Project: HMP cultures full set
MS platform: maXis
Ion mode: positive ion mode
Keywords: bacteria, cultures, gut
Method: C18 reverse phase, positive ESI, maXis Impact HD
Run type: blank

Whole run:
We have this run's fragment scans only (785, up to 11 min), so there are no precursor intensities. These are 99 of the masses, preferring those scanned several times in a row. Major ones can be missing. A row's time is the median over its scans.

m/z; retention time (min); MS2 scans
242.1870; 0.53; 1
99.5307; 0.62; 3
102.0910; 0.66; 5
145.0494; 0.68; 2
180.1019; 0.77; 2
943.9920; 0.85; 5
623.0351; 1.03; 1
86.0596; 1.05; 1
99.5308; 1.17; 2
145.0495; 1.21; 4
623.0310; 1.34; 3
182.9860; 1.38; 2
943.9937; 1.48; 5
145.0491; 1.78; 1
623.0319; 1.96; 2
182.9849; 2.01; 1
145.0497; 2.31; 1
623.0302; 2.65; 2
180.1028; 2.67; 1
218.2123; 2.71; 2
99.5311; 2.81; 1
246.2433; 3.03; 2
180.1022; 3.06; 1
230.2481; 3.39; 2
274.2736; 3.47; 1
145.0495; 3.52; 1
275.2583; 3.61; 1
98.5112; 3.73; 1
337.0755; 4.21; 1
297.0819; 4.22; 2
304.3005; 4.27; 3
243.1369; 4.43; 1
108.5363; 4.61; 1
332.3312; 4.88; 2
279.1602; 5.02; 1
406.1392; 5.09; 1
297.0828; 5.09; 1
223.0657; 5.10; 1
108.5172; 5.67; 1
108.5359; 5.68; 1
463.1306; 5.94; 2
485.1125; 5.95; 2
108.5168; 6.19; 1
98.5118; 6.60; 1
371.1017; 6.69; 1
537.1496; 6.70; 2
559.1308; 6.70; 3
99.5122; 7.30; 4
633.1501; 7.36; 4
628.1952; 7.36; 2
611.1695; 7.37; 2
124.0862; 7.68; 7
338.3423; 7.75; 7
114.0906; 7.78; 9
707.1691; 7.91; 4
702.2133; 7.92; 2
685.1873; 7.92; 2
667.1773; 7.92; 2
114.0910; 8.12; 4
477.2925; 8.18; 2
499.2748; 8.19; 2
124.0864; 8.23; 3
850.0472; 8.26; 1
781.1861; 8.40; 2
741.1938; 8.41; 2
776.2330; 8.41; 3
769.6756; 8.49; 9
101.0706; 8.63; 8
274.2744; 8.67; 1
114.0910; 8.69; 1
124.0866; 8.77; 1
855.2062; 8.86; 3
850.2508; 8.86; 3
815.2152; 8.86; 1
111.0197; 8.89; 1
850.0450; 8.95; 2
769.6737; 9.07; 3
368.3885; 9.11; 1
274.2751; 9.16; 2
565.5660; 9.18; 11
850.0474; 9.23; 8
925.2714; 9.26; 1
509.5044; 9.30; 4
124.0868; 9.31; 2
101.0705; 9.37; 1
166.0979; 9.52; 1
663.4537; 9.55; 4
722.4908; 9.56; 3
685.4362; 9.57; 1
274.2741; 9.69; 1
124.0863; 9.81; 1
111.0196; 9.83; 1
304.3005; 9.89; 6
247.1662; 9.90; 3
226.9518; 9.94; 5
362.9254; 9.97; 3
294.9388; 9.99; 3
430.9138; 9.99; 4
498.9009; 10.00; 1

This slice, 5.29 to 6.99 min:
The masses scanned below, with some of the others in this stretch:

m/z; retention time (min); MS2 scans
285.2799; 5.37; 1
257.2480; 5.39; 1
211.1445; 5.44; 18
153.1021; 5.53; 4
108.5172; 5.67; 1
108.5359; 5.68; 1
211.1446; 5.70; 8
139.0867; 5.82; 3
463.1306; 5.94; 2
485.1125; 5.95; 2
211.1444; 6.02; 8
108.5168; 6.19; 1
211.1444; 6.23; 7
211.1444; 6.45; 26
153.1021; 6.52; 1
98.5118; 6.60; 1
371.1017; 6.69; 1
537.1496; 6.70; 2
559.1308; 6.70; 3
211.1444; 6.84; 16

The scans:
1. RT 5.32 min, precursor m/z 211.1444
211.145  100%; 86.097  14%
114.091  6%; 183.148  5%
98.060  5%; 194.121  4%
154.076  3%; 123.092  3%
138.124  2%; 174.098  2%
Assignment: [M+H]+ of C11H18N2O2; a weak lead is Cyclo(proline-leucine), CC(C)CC1NC(=O)C2CCCN2C1=O or something close to it. (p = 0.56). Class: Carboxylic acids and derivatives.
Peak assignments:
211.145 = C11H19N2O2+ (precursor)
183.148 = C10H19N2O+ (loss of CO)
123.092 = C7H11N2+ (loss of C4H8O2)
114.091 = C6H12NO+ (loss of C5H7NO)
98.060 = C5H8NO+ (loss of C6H11NO)
86.097 = C5H12N+ (loss of C6H7NO2)

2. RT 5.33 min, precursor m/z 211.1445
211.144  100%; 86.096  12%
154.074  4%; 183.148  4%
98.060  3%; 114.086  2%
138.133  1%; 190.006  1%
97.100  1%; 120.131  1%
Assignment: [M+H]+ of C11H18N2O2; a weak lead is Cyclo(proline-leucine), CC(C)CC1NC(=O)C2CCCN2C1=O or something close to it. (p = 0.52). Class: Carboxylic acids and derivatives.
Structure candidates for C11H18N2O2 [M+H]+, most likely first:
Cyclo(proline-leucine), CC(C)CC1NC(=O)C2CCCN2C1=O, p=0.32
CCCCC1NC(=O)C2CCCN2C1=O, p=0.07
not listed, p=0.61
Peak assignments:
211.144 = C11H19N2O2+ (precursor)
183.148 = C10H19N2O+ (loss of CO)
154.074 = C7H10N2O2+•
98.060 = C5H8NO+ (loss of C6H11NO)
97.100 = C7H13+ (loss of C4H6N2O2)
86.096 = C5H12N+ (loss of C6H7NO2)

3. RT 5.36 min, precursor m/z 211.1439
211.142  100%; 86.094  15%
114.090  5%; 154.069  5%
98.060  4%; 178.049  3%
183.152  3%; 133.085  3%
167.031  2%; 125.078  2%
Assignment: The ion is C11H19N2O2+.

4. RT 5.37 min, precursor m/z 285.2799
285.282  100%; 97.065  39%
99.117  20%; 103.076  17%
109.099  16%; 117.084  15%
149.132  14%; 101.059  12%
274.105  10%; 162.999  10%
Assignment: By mass alone: 103.076 C5H11O2+, 99.117 C7H15+.

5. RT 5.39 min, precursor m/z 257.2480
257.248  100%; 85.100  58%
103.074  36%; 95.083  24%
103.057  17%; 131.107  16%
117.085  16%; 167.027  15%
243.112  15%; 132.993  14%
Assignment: Ion C16H33O2+, likely [M+H]+ of C16H32O2; structure open. Much of the strong signal is not assigned to this ion.

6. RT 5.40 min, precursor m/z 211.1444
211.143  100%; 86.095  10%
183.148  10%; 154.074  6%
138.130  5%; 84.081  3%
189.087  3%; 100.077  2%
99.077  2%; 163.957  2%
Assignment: [M+H]+ of C11H18N2O2; a weak lead is Cyclo(proline-leucine), CC(C)CC1NC(=O)C2CCCN2C1=O or something close to it. (p = 0.56). Class: Carboxylic acids and derivatives.
Peak assignments:
211.143 = C11H19N2O2+ (precursor)
183.148 = C10H19N2O+ (loss of CO)
154.074 = C7H10N2O2+•
86.095 = C5H12N+ (loss of C6H7NO2)
84.081 = C5H10N+ (loss of C6H9NO2)

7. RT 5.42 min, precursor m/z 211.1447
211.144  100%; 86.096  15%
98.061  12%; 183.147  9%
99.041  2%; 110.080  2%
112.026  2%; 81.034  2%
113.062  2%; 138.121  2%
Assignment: Ion formula probably C11H19N2O2+.

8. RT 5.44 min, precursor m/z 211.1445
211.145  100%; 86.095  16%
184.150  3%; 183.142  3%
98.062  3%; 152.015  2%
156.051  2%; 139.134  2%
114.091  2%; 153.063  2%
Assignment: Ion formula probably C11H19N2O2+.

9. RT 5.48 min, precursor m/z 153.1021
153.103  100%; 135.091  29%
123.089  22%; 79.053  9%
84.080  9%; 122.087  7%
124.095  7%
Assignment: Ion C8H13N2O+, likely [M+H]+ of C8H12N2O; structure open. (p = 0.93).
Peak assignments:
153.103 = C8H13N2O+ (precursor)
135.091 = C8H11N2+ (loss of H2O)
84.080 = C5H10N+ (loss of C3H3NO)
79.053 = C6H7+ (loss of C2H6N2O)

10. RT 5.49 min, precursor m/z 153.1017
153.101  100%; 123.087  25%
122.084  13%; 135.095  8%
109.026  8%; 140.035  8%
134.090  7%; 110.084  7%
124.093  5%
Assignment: The ion is C8H13N2O+. A better scan would help confirm this.

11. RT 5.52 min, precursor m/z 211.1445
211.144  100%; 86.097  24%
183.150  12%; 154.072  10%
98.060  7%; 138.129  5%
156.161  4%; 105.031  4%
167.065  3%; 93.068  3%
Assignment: [M+H]+ of C11H18N2O2; a weak lead is Cyclo(proline-leucine), CC(C)CC1NC(=O)C2CCCN2C1=O or something close to it. (p = 0.67). Class: Carboxylic acids and derivatives.
Structure candidates for C11H18N2O2 [M+H]+, most likely first:
Cyclo(proline-leucine), CC(C)CC1NC(=O)C2CCCN2C1=O, p=0.44
CCCCC1NC(=O)C2CCCN2C1=O, p=0.07
not listed, p=0.49
Peak assignments:
211.144 = C11H19N2O2+ (precursor)
183.150 = C10H19N2O+ (loss of CO)
154.072 = C7H10N2O2+•
98.060 = C5H8NO+ (loss of C6H11NO)
86.097 = C5H12N+ (loss of C6H7NO2)

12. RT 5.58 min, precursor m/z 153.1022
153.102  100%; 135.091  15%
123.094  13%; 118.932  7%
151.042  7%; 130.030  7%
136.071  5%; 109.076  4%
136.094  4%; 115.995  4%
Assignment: Ion C8H13N2O+, likely [M+H]+ of C8H12N2O; structure open.

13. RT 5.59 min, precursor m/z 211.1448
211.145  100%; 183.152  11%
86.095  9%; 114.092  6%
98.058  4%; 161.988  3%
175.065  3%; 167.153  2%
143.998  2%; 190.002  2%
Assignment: The ion is C11H19N2O2+.

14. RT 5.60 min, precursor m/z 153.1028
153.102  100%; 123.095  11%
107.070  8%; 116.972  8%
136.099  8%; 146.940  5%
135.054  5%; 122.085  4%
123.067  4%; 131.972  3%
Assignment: The ion is C8H13N2O+. A better scan would help confirm this.

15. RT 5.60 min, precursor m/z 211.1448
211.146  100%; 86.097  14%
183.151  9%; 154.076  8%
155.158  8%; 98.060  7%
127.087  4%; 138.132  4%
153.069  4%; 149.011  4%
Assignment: By mass alone: 127.087 C6H11N2O+, 86.097 C5H12N+.

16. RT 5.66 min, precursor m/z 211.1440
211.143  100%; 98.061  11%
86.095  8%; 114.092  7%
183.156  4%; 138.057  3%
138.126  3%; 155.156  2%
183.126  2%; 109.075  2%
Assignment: Ion C11H19N2O2+, likely [M+H]+ of C11H18N2O2; structure open. (p = 0.82). Class: Carboxylic acids and derivatives.
Peak assignments:
211.143 = C11H19N2O2+ (precursor)
138.126 = C9H16N+ (loss of C2H3NO2)
114.092 = C6H12NO+ (loss of C5H7NO)
109.075 = C6H9N2+ (loss of C5H10O2)
98.061 = C5H8NO+ (loss of C6H11NO)
86.095 = C5H12N+ (loss of C6H7NO2)

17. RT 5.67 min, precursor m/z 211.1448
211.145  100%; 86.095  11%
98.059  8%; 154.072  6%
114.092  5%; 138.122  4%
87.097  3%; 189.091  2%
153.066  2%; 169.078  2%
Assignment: [M+H]+ of C11H18N2O2; a weak lead is Cyclo(proline-leucine), CC(C)CC1NC(=O)C2CCCN2C1=O or something close to it. (p = 0.61). Class: Carboxylic acids and derivatives.
Structure candidates for C11H18N2O2 [M+H]+, most likely first:
Cyclo(proline-leucine), CC(C)CC1NC(=O)C2CCCN2C1=O, p=0.44
CCCCC1NC(=O)C2CCCN2C1=O, p=0.14
not listed, p=0.42
Peak assignments:
211.145 = C11H19N2O2+ (precursor)
154.072 = C7H10N2O2+•
153.066 = C7H9N2O2+ (loss of C4H10)
114.092 = C6H12NO+ (loss of C5H7NO)
98.059 = C5H8NO+ (loss of C6H11NO)
86.095 = C5H12N+ (loss of C6H7NO2)

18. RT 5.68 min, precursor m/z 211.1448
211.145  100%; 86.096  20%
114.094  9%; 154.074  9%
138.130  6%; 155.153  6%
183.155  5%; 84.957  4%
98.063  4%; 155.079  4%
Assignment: [M+H]+ of C11H18N2O2; a weak lead is Cyclo(proline-leucine), CC(C)CC1NC(=O)C2CCCN2C1=O or something close to it.

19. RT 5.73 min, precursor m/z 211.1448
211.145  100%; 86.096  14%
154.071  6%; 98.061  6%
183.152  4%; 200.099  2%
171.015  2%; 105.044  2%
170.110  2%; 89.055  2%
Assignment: [M+H]+ of C11H18N2O2; a weak lead is Cyclo(proline-leucine), CC(C)CC1NC(=O)C2CCCN2C1=O or something close to it. (p = 0.52). Class: Carboxylic acids and derivatives.
Structure candidates for C11H18N2O2 [M+H]+, most likely first:
Cyclo(proline-leucine), CC(C)CC1NC(=O)C2CCCN2C1=O, p=0.32
CCCCC1NC(=O)C2CCCN2C1=O, p=0.04
not listed, p=0.64
Peak assignments:
211.145 = C11H19N2O2+ (precursor)
105.044 = C6H5N2+
98.061 = C5H8NO+ (loss of C6H11NO)
86.096 = C5H12N+ (loss of C6H7NO2)

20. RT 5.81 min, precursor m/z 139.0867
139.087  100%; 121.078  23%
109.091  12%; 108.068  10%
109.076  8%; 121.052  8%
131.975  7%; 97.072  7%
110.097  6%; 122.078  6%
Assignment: Ion formula probably C7H11N2O+.

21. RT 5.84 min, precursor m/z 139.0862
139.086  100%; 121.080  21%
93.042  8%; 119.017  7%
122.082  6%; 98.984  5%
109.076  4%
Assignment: Ion formula probably C7H11N2O+. A better scan would help confirm this.

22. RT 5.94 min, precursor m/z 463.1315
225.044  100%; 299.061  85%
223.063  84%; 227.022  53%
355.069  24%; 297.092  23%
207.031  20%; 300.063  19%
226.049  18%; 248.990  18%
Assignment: Likely siloxane background ion. (p = 0.50)

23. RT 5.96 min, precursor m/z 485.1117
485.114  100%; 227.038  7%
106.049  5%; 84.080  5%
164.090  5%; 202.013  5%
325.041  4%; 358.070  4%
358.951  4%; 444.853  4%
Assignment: Likely siloxane background ion. (p = 0.76)

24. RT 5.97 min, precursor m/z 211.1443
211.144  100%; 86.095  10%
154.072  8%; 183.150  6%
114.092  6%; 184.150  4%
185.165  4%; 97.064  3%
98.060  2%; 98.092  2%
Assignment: The ion is C11H19N2O2+.

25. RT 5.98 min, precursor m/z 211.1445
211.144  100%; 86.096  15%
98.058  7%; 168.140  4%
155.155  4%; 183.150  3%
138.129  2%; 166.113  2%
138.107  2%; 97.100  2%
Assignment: Ion C11H19N2O2+, likely [M+H]+ of C11H18N2O2; structure open.

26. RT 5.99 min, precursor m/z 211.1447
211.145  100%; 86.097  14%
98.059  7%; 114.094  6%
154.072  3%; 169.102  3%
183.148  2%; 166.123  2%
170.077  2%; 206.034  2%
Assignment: Ion C11H19N2O2+, likely [M+H]+ of C11H18N2O2; structure open.

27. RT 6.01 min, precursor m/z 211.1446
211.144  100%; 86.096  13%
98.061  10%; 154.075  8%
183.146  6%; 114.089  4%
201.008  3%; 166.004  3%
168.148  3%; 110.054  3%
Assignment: [M+H]+ of C11H18N2O2; a weak lead is Cyclo(proline-leucine), CC(C)CC1NC(=O)C2CCCN2C1=O or something close to it.

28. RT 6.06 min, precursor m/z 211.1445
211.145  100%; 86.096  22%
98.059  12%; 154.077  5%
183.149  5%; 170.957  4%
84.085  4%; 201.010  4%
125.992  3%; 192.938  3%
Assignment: Ion C11H19N2O2+, likely [M+H]+ of C11H18N2O2; structure open. (p = 0.81). Class: Carboxylic acids and derivatives.
Structure candidates for C11H18N2O2 [M+H]+, most likely first:
Cyclo(proline-leucine), CC(C)CC1NC(=O)C2CCCN2C1=O, p=0.17
CC(C)CC1C(=O)NC2CCCC(=O)N21, p=0.03
not listed, p=0.80
Peak assignments:
211.145 = C11H19N2O2+ (precursor)
183.149 = C10H19N2O+ (loss of CO)
98.059 = C5H8NO+ (loss of C6H11NO)
86.096 = C5H12N+ (loss of C6H7NO2)

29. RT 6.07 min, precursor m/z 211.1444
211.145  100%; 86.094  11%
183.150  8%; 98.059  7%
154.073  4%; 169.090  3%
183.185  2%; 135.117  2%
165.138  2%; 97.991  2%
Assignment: Ion formula probably C11H19N2O2+.

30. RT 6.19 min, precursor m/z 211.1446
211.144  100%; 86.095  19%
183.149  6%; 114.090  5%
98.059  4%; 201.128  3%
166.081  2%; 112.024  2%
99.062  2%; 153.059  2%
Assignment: The ion is C11H19N2O2+. (p = 0.98). Class: Carboxylic acids and derivatives.
Structure candidates for C11H18N2O2 [M+H]+, most likely first:
Cyclo(proline-leucine), CC(C)CC1NC(=O)C2CCCN2C1=O, p=0.08
CCCCC1NC(=O)C2CCCN2C1=O, p=0.05
not listed, p=0.87
Peak assignments:
211.144 = C11H19N2O2+ (precursor)
183.149 = C10H19N2O+ (loss of CO)
114.090 = C6H12NO+ (loss of C5H7NO)
98.059 = C5H8NO+ (loss of C6H11NO)
86.095 = C5H12N+ (loss of C6H7NO2)

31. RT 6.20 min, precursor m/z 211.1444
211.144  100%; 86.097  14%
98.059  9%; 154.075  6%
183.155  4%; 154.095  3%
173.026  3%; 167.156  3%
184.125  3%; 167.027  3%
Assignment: Ion C11H19N2O2+, likely [M+H]+ of C11H18N2O2; structure open.

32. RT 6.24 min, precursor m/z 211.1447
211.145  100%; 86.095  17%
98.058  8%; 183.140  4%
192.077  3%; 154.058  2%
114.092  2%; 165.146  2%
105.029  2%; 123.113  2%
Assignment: Unknown.

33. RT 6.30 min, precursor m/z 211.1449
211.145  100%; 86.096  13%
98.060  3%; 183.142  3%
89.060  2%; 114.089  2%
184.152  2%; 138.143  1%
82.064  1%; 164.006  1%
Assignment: Ion C11H19N2O2+, likely [M+H]+ of C11H18N2O2; structure open. (p = 0.81). Class: Carboxylic acids and derivatives.
Structure candidates for C11H18N2O2 [M+H]+, most likely first:
Cyclo(proline-leucine), CC(C)CC1NC(=O)C2CCCN2C1=O, p=0.11
CCCCC1NC(=O)C2CCCN2C1=O, p=0.06
not listed, p=0.83
Peak assignments:
211.145 = C11H19N2O2+ (precursor)
98.060 = C5H8NO+ (loss of C6H11NO)
86.096 = C5H12N+ (loss of C6H7NO2)
82.064 = C5H8N+ (loss of C6H11NO2)

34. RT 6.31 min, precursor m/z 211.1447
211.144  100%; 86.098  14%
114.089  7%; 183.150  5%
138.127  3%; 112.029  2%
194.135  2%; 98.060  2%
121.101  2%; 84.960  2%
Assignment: Ion C11H19N2O2+, likely [M+H]+ of C11H18N2O2; structure open.

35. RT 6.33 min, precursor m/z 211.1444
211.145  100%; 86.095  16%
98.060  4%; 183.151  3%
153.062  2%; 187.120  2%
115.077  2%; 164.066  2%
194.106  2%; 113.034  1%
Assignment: Ion C11H19N2O2+, likely [M+H]+ of C11H18N2O2; structure open. (p = 0.82). Class: Carboxylic acids and derivatives.
Structure candidates for C11H18N2O2 [M+H]+, most likely first:
Cyclo(proline-leucine), CC(C)CC1NC(=O)C2CCCN2C1=O, p=0.17
CCCCC1NC(=O)C2CCCN2C1=O, p=0.08
not listed, p=0.75
Peak assignments:
211.145 = C11H19N2O2+ (precursor)
113.034 = C4H5N2O2+ (loss of C7H14)
98.060 = C5H8NO+ (loss of C6H11NO)
86.095 = C5H12N+ (loss of C6H7NO2)

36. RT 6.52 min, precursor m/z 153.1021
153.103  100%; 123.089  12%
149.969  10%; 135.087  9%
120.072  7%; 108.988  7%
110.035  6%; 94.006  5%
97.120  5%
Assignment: Ion formula probably C8H13N2O+.

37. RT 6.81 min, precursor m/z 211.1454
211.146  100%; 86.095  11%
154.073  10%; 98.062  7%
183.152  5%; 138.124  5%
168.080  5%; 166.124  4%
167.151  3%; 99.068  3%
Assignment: Mass differences fit CH3NO to 166.124.

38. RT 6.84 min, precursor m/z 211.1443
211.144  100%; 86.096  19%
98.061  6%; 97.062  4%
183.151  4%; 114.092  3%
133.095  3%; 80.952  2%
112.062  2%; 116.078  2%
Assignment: Ion C11H19N2O2+, likely [M+H]+ of C11H18N2O2; structure open.

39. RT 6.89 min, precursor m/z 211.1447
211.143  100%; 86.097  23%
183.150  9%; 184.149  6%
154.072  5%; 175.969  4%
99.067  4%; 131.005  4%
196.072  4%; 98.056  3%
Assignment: Ion C11H19N2O2+, likely [M+H]+ of C11H18N2O2; structure open.

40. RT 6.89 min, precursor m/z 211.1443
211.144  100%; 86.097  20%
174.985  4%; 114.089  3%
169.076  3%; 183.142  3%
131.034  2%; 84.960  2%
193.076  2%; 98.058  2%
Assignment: Ion C11H19N2O2+, likely [M+H]+ of C11H18N2O2; structure open.

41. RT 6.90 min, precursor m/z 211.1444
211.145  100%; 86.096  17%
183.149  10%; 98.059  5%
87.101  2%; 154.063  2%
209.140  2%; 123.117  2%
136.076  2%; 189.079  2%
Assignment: The ion is C11H19N2O2+. (p = 0.98).
Peak assignments:
183.149 = C10H19N2O+ (loss of CO)
136.076 = C8H10NO+ (loss of C3H9NO)
123.117 = C9H15+ (loss of C2H4N2O2)
98.059 = C5H8NO+ (loss of C6H11NO)
86.096 = C5H12N+ (loss of C6H7NO2)

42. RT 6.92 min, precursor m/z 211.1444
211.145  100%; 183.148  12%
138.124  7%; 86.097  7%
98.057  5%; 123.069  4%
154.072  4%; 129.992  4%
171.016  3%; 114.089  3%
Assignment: [M+H]+ of C11H18N2O2; a weak lead is Cyclo(proline-leucine), CC(C)CC1NC(=O)C2CCCN2C1=O or something close to it.

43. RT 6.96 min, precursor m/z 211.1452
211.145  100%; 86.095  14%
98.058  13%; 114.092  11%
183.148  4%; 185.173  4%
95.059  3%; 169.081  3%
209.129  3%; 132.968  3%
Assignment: Not annotated.

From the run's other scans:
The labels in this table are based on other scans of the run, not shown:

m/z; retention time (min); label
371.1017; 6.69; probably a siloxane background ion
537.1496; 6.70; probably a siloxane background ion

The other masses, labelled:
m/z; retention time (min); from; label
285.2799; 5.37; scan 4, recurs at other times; unlabelled (perhaps background, or a peak's tail)
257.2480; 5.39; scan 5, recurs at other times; probably C16H32O2 [M+H]+ (the spectrum may be mixed) (perhaps background, or a peak's tail)
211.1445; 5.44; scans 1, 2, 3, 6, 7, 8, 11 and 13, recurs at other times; tentatively Cyclo(proline-leucine) or an isomer, C11H18N2O2 [M+H]+ (perhaps background, or a peak's tail)
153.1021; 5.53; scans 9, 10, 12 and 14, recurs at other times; probably C8H12N2O [M+H]+ (perhaps background, or a peak's tail)
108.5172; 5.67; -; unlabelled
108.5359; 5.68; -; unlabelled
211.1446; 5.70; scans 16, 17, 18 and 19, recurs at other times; tentatively Cyclo(proline-leucine) or an isomer, C11H18N2O2 [M+H]+ (perhaps background, or a peak's tail)
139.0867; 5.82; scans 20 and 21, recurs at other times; tentatively C7H11N2O+ (perhaps background, or a peak's tail)
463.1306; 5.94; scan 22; probably a siloxane background ion
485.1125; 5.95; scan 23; probably a siloxane background ion
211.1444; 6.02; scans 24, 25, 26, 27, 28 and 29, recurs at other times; tentatively Cyclo(proline-leucine) or an isomer, C11H18N2O2 [M+H]+ (perhaps background, or a peak's tail)
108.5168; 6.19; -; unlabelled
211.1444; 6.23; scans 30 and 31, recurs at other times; probably C11H18N2O2 [M+H]+ (perhaps background, or a peak's tail)
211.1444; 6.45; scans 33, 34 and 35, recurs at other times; probably C11H18N2O2 [M+H]+ (perhaps background, or a peak's tail)
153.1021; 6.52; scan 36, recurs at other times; tentatively C8H13N2O+ (perhaps background, or a peak's tail)
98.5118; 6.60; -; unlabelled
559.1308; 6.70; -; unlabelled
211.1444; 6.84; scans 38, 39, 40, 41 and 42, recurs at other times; tentatively Cyclo(proline-leucine) or an isomer, C11H18N2O2 [M+H]+ (perhaps background, or a peak's tail)